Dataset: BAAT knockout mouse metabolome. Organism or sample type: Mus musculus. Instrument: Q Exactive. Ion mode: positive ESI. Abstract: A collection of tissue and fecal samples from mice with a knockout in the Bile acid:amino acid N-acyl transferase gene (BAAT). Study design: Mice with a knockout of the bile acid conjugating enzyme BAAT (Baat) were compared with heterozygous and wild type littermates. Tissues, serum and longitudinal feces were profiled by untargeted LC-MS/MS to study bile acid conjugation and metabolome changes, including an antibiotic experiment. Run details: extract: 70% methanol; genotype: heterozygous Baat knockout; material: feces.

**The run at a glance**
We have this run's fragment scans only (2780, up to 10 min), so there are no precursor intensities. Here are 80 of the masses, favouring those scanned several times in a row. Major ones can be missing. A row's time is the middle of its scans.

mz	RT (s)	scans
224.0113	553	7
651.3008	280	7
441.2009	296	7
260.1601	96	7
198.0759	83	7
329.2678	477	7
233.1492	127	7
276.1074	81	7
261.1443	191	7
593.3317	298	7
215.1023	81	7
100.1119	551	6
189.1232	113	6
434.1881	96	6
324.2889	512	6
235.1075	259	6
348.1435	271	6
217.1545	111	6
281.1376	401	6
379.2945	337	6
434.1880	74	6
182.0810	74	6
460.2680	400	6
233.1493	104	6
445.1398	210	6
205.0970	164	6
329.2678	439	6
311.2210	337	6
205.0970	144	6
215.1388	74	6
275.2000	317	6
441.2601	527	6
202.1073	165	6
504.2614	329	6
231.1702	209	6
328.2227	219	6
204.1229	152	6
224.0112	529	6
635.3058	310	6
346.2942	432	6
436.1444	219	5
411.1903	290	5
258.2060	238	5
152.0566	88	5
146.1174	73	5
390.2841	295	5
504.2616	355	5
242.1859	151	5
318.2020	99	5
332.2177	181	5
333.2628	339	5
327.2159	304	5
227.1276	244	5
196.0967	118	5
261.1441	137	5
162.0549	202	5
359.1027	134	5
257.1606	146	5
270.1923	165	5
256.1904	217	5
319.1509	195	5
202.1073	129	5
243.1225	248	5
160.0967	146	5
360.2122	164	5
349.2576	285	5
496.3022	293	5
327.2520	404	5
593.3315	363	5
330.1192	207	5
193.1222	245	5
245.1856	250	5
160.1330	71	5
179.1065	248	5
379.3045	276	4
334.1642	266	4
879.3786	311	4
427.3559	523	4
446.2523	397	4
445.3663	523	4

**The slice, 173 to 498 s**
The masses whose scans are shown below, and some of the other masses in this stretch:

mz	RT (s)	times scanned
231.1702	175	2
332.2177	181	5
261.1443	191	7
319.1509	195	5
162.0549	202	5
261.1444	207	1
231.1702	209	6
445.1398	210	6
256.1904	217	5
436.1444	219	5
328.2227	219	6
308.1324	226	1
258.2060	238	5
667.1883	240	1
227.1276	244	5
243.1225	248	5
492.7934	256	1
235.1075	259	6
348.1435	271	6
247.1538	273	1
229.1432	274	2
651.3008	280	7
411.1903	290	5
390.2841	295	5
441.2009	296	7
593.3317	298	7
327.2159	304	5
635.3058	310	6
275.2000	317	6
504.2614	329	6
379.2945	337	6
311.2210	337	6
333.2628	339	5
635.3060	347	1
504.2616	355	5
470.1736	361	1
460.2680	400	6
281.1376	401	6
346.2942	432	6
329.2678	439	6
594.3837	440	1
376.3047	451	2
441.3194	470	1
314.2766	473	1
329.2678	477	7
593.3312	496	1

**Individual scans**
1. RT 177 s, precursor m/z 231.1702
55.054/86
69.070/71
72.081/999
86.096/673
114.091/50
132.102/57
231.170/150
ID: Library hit: ValylIsoleucine; C11H22N2O3; [M+H]+; CCC(C)C(NC(=O)C(N)C(C)C)C(=O)O. No standard was run, so an isomer is possible. Belongs to Organic acids and derivatives / Carboxylic acids and derivatives.
Peak assignments: 231.170 precursor | 132.102 C6H14NO2+ (C5H9NO lost) | 86.096 C5H12N+ (C6H11NO3 lost) | 72.081 C4H10N+ (C7H13NO3 lost) | 55.054 C4H7+ (C7H16N2O3 lost)

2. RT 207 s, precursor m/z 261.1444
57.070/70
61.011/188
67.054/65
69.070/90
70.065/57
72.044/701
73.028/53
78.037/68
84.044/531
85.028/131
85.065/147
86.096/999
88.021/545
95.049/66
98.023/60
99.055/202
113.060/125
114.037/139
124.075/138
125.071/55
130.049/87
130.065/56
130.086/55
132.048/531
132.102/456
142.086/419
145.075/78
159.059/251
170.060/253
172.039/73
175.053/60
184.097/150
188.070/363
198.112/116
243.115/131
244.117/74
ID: Tentatively gamma-Glutamylleucine, CC(C)CC(NC(=O)CCC(N)C(=O)O)C(=O)O or a related isomer (C11H20N2O5, [M+H]+). Class: Carboxylic acids and derivatives.
Peak assignments: 244.117 C11H18NO5+ (NH3 lost) | 198.112 C10H16NO3+ (CH5NO2 lost) | 184.097 C9H14NO3+ (C2H7NO2 lost) | 145.075 C9H9N2+ | 142.086 C7H12NO2+ (C4H9NO3 lost) | 132.102 C6H14NO2+ (C5H7NO3 lost) | 130.086 C6H12NO2+ (C5H9NO3 lost) | 130.065 C9H8N+ | 130.049 C5H8NO3+ (C6H13NO2 lost) | 125.071 C6H9N2O+ (C5H12O4 lost) | 124.075 C7H10NO+ (C4H11NO4 lost) | 113.060 C6H9O2+ (C5H12N2O3 lost) | 99.055 C4H7N2O+ (C7H14O4 lost) | 98.023 C4H4NO2+ (C7H17NO3 lost) | 95.049 C6H7O+ (C5H14N2O4 lost) | 86.096 C5H12N+ (C6H9NO5 lost) | 85.065 C5H9O+ (C6H12N2O4 lost) | 85.028 C4H5O2+ (C7H16N2O3 lost) | 84.044 C4H6NO+ (C7H15NO4 lost) | 73.028 C3H5O2+ (C8H16N2O3 lost) | 72.044 C3H6NO+ (C8H15NO4 lost) | 70.065 C4H8N+ (C7H13NO5 lost) | 69.070 C5H9+ (C6H12N2O5 lost) | 67.054 C5H7+ (C6H14N2O5 lost) | 57.070 C4H9+
Ranked candidates for C11H20N2O5 [M+H]+: 34% gamma-Glutamylleucine, CC(C)CC(NC(=O)CCC(N)C(=O)O)C(=O)O | 13% gamma-Glu-Ile, CCC(C)C(NC(=O)CCC(N)C(=O)O)C(=O)O | 5% Glu-Leu, CC(C)CC(NC(=O)C(N)CCC(=O)O)C(=O)O | 4% 2-[[(4S)-4-amino-4-carboxybutanoyl]amino]hexanoic acid, CCCCC(NC(=O)CCC(N)C(=O)O)C(=O)O | 44% other

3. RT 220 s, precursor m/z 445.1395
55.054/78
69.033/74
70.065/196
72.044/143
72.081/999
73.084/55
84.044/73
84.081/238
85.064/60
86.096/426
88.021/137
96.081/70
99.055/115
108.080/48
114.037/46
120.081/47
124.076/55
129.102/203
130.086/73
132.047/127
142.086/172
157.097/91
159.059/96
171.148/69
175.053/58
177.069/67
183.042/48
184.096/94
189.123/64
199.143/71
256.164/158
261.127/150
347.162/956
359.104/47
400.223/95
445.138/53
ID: Likely formula C15H29N2O9PS ([M+H]+, ion C15H30N2O9PS+).
Peak assignments: 445.138 precursor | 359.104 C11H24N2O7PS+ (C4H6O2 lost) | 347.162 C15H27N2O5S+ (H3PO4 lost) | 261.127 C11H21N2O3S+ (C4H9O6P lost) | 199.143 C10H19N2O2+ | 189.123 C8H17N2O3+ | 184.096 C9H14NO3+ | 183.042 C5H12O5P+ | 175.053 C6H11N2O2S+ | 171.148 C9H19N2O+ | 159.059 C6H11N2OS+ | 157.097 C7H13N2O2+ | 142.086 C7H12NO2+ | 132.047 C5H10NOS+ | 130.086 C6H12NO2+ | 129.102 C6H13N2O+ | 124.076 C7H10NO+ | 120.081 C8H10N+ | 114.037 C5H8NS+ | 108.080 C7H10N+ | 99.055 C4H7N2O+ | 96.081 C6H10N+ | 88.021 C3H6NS+ | 86.096 C5H12N+ | 85.064 C5H9O+ | 84.081 C5H10N+ | 84.044 C4H6NO+ | 72.081 C4H10N+ | 72.044 C3H6NO+ | 70.065 C4H8N+ | 69.033 C4H5O+ | 55.054 C4H7+
Ranked candidates for C15H29N2O9PS [M+H]+: 12% CC(O)CC(=O)SCCNC(=O)CCNC(=O)C(O)C(C)(C)COP(=O)(O)O (in silico) | 88% other

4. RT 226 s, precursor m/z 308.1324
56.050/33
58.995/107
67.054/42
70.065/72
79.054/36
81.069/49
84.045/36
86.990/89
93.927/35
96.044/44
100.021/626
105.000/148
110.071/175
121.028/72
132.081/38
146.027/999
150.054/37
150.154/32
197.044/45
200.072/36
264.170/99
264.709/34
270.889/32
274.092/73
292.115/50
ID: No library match. No confident formula. By mass alone: 110.071 C5H8N3+, 70.065 C4H8N+.

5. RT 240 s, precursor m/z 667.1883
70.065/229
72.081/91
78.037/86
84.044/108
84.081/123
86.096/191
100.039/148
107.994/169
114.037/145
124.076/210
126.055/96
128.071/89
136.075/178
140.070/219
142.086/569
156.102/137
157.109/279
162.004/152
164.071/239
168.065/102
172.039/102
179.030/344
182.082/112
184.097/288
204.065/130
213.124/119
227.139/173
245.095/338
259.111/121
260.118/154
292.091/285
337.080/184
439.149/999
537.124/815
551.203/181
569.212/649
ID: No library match. No confident formula. Precursor loses H3PO4 to 569.212. By mass alone: 168.065 C8H10NO3+, 156.102 C8H14NO2+, 142.086 C7H12NO2+, 136.075 C8H10NO+, 128.071 C6H10NO2+, 126.055 C6H8NO2+, 124.076 C7H10NO+, 100.039 C4H6NO2+, 86.096 C5H12N+, 84.081 C5H10N+, 84.044 C4H6NO+, 72.081 C4H10N+, 70.065 C4H8N+.

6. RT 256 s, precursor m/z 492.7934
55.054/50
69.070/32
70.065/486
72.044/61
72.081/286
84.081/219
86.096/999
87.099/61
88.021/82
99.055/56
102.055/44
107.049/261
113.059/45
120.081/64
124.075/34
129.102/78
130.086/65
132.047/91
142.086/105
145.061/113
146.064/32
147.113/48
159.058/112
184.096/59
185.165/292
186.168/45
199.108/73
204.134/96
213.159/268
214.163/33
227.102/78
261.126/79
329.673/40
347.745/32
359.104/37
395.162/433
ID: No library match. No confident formula. By mass alone: 145.061 C5H9N2O3+, 142.086 C7H12NO2+, 130.086 C6H12NO2+, 129.102 C6H13N2O+, 120.081 C8H10N+, 107.049 C7H7O+, 99.055 C4H7N2O+, 86.096 C5H12N+, 84.081 C5H10N+, 72.081 C4H10N+, 72.044 C3H6NO+, 70.065 C4H8N+, 55.054 C4H7+.

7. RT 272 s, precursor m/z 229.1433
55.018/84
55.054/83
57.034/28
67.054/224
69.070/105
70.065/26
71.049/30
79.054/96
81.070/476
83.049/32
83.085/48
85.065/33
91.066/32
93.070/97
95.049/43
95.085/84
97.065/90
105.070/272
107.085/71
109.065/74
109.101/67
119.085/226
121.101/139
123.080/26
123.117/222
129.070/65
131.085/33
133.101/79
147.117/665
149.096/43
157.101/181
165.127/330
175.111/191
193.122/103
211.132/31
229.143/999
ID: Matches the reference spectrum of FA 12:2;O2: C12H20O4, ion [M+H]+. Class: fatty acid.
Peak assignments: 229.143 precursor | 193.122 C12H17O2+ (2 H2O lost) | 175.111 C12H15O+ (3 H2O lost) | 165.127 C11H17O+ (CH2O2 + H2O lost) | 157.101 C12H13+ | 147.117 C11H15+ | 133.101 C10H13+ | 131.085 C10H11+ | 129.070 C10H9+ | 123.117 C9H15+ (C3H6O4 lost) | 123.080 C8H11O+ (C4H10O3 lost) | 121.101 C9H13+ (C3H8O4 lost) | 119.085 C9H11+ | 109.101 C8H13+ (C4H8O4 lost) | 109.065 C7H9O+ (C5H12O3 lost) | 107.085 C8H11+ (C4H10O4 lost) | 105.070 C8H9+ | 97.065 C6H9O+ (C6H12O3 lost) | 95.085 C7H11+ (C5H10O4 lost) | 95.049 C6H7O+ (C6H14O3 lost) | 93.070 C7H9+ (C5H12O4 lost) | 85.065 C5H9O+ (C7H12O3 lost) | 83.085 C6H11+ (C6H10O4 lost) | 83.049 C5H7O+ (C7H14O3 lost) | 81.070 C6H9+ (C6H12O4 lost) | 79.054 C6H7+ (C6H14O4 lost) | 71.049 C4H7O+ (C8H14O3 lost) | 69.070 C5H9+ (C7H12O4 lost) | 67.054 C5H7+ (C7H14O4 lost) | 57.034 C3H5O+ (C9H16O3 lost) | 55.054 C4H7+ (C8H14O4 lost) | 55.018 C3H3O+ (C9H18O3 lost)

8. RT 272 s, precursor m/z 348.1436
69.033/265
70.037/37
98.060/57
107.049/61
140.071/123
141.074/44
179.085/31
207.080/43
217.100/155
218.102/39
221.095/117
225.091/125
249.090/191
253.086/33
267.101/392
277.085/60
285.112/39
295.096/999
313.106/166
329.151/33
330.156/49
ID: Likely formula C18H18O6 ([M+NH4]+, ion C18H22NO6+).
Peak assignments: 313.106 C18H17O5+ (H2O + NH3 lost) | 295.096 C18H15O4+ (2 H2O + NH3 lost) | 277.085 C18H13O3+ | 267.101 C17H15O3+ | 249.090 C17H13O2+ | 225.091 C15H13O2+ (C3H9NO4 lost) | 221.095 C16H13O+ | 217.100 C17H13+ | 207.080 C15H11O+ | 107.049 C7H7O+ | 69.033 C4H5O+
Ranked candidates for C18H18O6 [M+NH4]+: 7% 2,2-bis[(2-hydroxyphenyl)methyl]butanedioic acid, O=C(O)CC(Cc1ccccc1O)(Cc1ccccc1O)C(=O)O | 4% O=C(O)CCc1ccc(O)c(-c2cc(CCC(=O)O)ccc2O)c1 | 89% other

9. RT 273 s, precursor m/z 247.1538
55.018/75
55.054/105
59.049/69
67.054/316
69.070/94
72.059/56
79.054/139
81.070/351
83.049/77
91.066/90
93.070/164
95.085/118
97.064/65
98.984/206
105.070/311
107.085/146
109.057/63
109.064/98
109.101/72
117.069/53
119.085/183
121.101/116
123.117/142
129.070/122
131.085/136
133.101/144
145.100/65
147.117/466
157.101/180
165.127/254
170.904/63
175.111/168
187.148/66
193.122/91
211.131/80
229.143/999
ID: Likely formula C12H22O5 ([M+H]+, ion C12H23O5+).
Peak assignments: 229.143 C12H21O4+ (H2O lost) | 193.122 C12H17O2+ (3 H2O lost) | 175.111 C12H15O+ | 165.127 C11H17O+ | 157.101 C12H13+ | 147.117 C11H15+ | 145.100 C11H13+ | 133.101 C10H13+ | 131.085 C10H11+ | 129.070 C10H9+ | 123.117 C9H15+ (C3H8O5 lost) | 121.101 C9H13+ | 119.085 C9H11+ | 117.069 C9H9+ | 109.101 C8H13+ (C4H10O5 lost) | 109.064 C7H9O+ | 107.085 C8H11+ | 105.070 C8H9+ | 97.064 C6H9O+ (C6H14O4 lost) | 95.085 C7H11+ (C5H12O5 lost) | 93.070 C7H9+ | 83.049 C5H7O+ (C7H16O4 lost) | 81.070 C6H9+ (C6H14O5 lost) | 79.054 C6H7+ | 69.070 C5H9+ (C7H14O5 lost) | 67.054 C5H7+ (C7H16O5 lost) | 59.049 C3H7O+ (C9H16O4 lost) | 55.054 C4H7+ (C8H16O5 lost) | 55.018 C3H3O+ (C9H20O4 lost)
Ranked candidates for C12H22O5 [M+H]+: 23% 3-hydroxydodecanedioic acid, O=C(O)CCCCCCCCC(O)CC(=O)O | 7% 4-hydroxydodecanedioic acid, O=C(O)CCCCCCCC(O)CCC(=O)O (in silico) | 5% 5-hydroxydodecanedioic acid, O=C(O)CCCCCCC(O)CCCC(=O)O | 4% 6-hydroxydodecanedioic acid, O=C(O)CCCCCC(O)CCCCC(=O)O | 61% other

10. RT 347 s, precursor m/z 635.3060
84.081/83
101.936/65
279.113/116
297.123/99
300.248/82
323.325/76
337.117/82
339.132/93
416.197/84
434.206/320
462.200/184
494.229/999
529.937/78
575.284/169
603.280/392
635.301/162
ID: Likely formula C34H42N4O8 ([M+H]+, ion C34H43N4O8+). Class: Tetrapyrroles and derivatives.
Peak assignments: 635.301 precursor | 603.280 C33H39N4O7+ (CH4O lost) | 575.284 C32H39N4O6+ (C2H4O2 lost) | 462.200 C26H28N3O5+ (C8H15NO3 lost) | 434.206 C25H28N3O4+ | 416.197 C25H26N3O3+ | 339.132 C19H19N2O4+ | 337.117 C19H17N2O4+ | 297.123 C17H17N2O3+ | 279.113 C17H15N2O2+ | 84.081 C5H10N+

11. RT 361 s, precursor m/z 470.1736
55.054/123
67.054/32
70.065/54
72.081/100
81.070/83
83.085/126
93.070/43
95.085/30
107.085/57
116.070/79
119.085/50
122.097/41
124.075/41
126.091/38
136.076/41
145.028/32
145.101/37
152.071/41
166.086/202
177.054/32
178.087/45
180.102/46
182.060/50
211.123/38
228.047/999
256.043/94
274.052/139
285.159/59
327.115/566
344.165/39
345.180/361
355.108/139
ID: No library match. Candidate ion formulas, none certain: C24H28N3O5S+ 0.53. The first would be C24H27N3O5S as [M+H]+. Under C24H28N3O5S+: peaks explained: 355.108 C22H15N2O3+, 345.180 C19H25N2O4+, 327.115 C18H19N2O2S+, 285.159 C17H21N2O2+, 274.052 C14H12NO3S+, 256.043 C14H10NO2S+, 228.047 C13H10NOS+, 180.102 C10H14NO2+, 178.087 C10H12NO2+, 166.086 C9H12NO2+, 152.071 C8H10NO2+, 136.076 C8H10NO+, 124.075 C7H10NO+, 122.097 C8H12N+, 119.085 C9H11+, 116.070 C5H10NO2+, 107.085 C8H11+, 93.070 C7H9+, 83.085 C6H11+, 81.070 C6H9+, 72.081 C4H10N+, 70.065 C4H8N+, 55.054 C4H7+.

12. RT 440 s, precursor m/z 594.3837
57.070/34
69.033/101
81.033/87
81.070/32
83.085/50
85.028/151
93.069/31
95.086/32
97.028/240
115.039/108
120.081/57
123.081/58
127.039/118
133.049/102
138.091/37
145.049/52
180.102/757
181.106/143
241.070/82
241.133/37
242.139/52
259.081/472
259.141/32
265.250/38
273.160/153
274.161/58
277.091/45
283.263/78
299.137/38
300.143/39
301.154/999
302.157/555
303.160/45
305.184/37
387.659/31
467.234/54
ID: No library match. No confident formula. By mass alone: 133.049 C5H9O4+, 127.039 C6H7O3+, 123.081 C8H11O+, 120.081 C8H10N+, 115.039 C5H7O3+, 97.028 C5H5O2+, 85.028 C4H5O2+, 81.033 C5H5O+, 69.033 C4H5O+.

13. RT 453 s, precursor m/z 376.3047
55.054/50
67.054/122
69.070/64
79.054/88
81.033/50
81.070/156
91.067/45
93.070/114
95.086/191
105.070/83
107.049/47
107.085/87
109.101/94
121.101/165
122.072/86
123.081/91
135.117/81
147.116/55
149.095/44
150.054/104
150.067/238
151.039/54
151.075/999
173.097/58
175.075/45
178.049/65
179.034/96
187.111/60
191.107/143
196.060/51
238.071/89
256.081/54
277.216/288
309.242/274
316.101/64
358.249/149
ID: Likely formula C20H38O5 ([M+NH4]+, ion C20H42NO5+). Class: Fatty Acyls. A better scan would help confirm this.
Peak assignments: 309.242 C19H33O3+ | 277.216 C18H29O2+ | 191.107 C12H15O2+ | 187.111 C13H15O+ | 173.097 C12H13O+ | 151.075 C9H11O2+ | 150.067 C9H10O2+• | 149.095 C10H13O+ | 147.116 C11H15+ | 135.117 C10H15+ | 123.081 C8H11O+ | 121.101 C9H13+ | 109.101 C8H13+ | 107.085 C8H11+ | 107.049 C7H7O+ | 105.070 C8H9+ | 95.086 C7H11+ | 93.070 C7H9+ | 81.070 C6H9+ | 81.033 C5H5O+ | 79.054 C6H7+ | 69.070 C5H9+ | 67.054 C5H7+ | 55.054 C4H7+

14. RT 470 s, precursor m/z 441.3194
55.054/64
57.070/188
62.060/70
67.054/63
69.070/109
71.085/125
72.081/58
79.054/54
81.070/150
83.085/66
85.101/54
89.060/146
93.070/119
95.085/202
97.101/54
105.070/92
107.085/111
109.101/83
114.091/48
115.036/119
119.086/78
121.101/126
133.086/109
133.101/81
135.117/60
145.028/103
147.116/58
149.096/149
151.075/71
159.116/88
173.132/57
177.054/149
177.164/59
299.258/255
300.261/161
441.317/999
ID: Best ion formula, uncertain: C23H46NaO6+.
Peak assignments: 441.317 precursor | 299.258 C18H35O3+ (C5H11NaO3 lost) | 177.164 C13H21+ | 173.132 C13H17+ | 159.116 C12H15+ | 151.075 C9H11O2+ | 149.096 C10H13O+ | 147.116 C11H15+ | 135.117 C10H15+ | 133.101 C10H13+ | 121.101 C9H13+ | 119.086 C9H11+ | 115.036 C3H8NaO3+ | 109.101 C8H13+ | 107.085 C8H11+ | 105.070 C8H9+ | 97.101 C7H13+ | 95.085 C7H11+ | 93.070 C7H9+ | 85.101 C6H13+ | 83.085 C6H11+ | 81.070 C6H9+ | 79.054 C6H7+ | 71.085 C5H11+ | 69.070 C5H9+ | 67.054 C5H7+ | 57.070 C4H9+ | 55.054 C4H7+

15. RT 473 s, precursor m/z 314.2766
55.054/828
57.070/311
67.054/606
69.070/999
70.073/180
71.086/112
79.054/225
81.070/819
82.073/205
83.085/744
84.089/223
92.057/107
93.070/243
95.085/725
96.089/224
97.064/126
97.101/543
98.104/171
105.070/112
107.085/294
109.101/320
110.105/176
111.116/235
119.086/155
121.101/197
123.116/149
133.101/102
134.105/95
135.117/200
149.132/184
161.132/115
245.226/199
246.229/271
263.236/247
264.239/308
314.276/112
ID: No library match. No confident formula. By mass alone: 111.116 C8H15+, 109.101 C8H13+, 107.085 C8H11+, 105.070 C8H9+, 97.101 C7H13+, 97.064 C6H9O+, 95.085 C7H11+, 93.070 C7H9+, 83.085 C6H11+, 81.070 C6H9+, 79.054 C6H7+, 71.086 C5H11+, 69.070 C5H9+, 67.054 C5H7+, 57.070 C4H9+, 55.054 C4H7+.

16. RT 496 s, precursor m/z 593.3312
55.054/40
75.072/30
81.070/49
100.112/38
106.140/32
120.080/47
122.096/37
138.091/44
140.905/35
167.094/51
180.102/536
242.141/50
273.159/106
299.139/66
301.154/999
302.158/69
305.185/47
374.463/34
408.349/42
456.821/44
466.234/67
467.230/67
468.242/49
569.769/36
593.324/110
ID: Likely formula C33H44N4O6 ([M+H]+, ion C33H45N4O6+). Class: Tetrapyrroles and derivatives.
Peak assignments: 467.230 C30H31N2O3+ | 466.234 C26H32N3O5+ (C7H13NO lost) | 305.185 C17H25N2O3+ | 301.154 C17H21N2O3+ | 299.139 C17H19N2O3+ | 273.159 C16H21N2O2+ | 180.102 C10H14NO2+ | 138.091 C8H12NO+ | 120.080 C8H10N+ | 81.070 C6H9+

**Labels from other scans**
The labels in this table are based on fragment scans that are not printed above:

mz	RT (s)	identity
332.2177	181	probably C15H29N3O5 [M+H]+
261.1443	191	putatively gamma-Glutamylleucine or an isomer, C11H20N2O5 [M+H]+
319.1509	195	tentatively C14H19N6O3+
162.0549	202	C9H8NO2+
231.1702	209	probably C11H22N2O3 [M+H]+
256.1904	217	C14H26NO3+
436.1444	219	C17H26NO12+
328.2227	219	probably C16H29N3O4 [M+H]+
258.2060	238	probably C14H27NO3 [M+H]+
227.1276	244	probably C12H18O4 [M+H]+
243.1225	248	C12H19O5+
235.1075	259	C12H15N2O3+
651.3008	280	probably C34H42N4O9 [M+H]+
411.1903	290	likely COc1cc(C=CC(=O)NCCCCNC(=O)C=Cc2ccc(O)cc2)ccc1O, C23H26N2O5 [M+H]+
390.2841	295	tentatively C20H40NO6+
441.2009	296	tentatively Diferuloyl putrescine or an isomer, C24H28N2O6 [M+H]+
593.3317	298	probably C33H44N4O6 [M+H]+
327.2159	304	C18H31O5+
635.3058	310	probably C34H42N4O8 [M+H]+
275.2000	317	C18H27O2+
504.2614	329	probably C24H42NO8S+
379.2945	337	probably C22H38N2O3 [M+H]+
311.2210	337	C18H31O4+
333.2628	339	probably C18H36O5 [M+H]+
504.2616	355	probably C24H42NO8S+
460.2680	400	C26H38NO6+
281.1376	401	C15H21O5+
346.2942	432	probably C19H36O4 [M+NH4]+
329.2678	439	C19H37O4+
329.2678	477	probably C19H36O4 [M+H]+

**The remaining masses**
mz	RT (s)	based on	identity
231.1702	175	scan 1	putatively ValylIsoleucine or an isomer, C11H22N2O3 [M+H]+
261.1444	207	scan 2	tentatively gamma-Glutamylleucine or an isomer, C11H20N2O5 [M+H]+
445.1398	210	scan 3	probably C15H29N2O9PS [M+H]+
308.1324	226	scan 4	unknown
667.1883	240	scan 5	unknown
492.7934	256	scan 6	unknown
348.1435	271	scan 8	probably C18H18O6 [M+NH4]+
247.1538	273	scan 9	probably C12H22O5 [M+H]+
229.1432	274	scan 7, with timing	putatively FA 12:2;O2, C12H20O4 [M+H]+, though it may just be [M+H-H2O]+ of the molecule that gives 247.1538 (C12H22O5)
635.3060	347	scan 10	probably C34H42N4O8 [M+H]+
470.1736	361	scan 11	unknown
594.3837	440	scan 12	unknown
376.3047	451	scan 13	probably C20H38O5 [M+NH4]+
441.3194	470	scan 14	tentatively C23H46NaO6+
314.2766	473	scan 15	unknown
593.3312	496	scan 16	probably C33H44N4O6 [M+H]+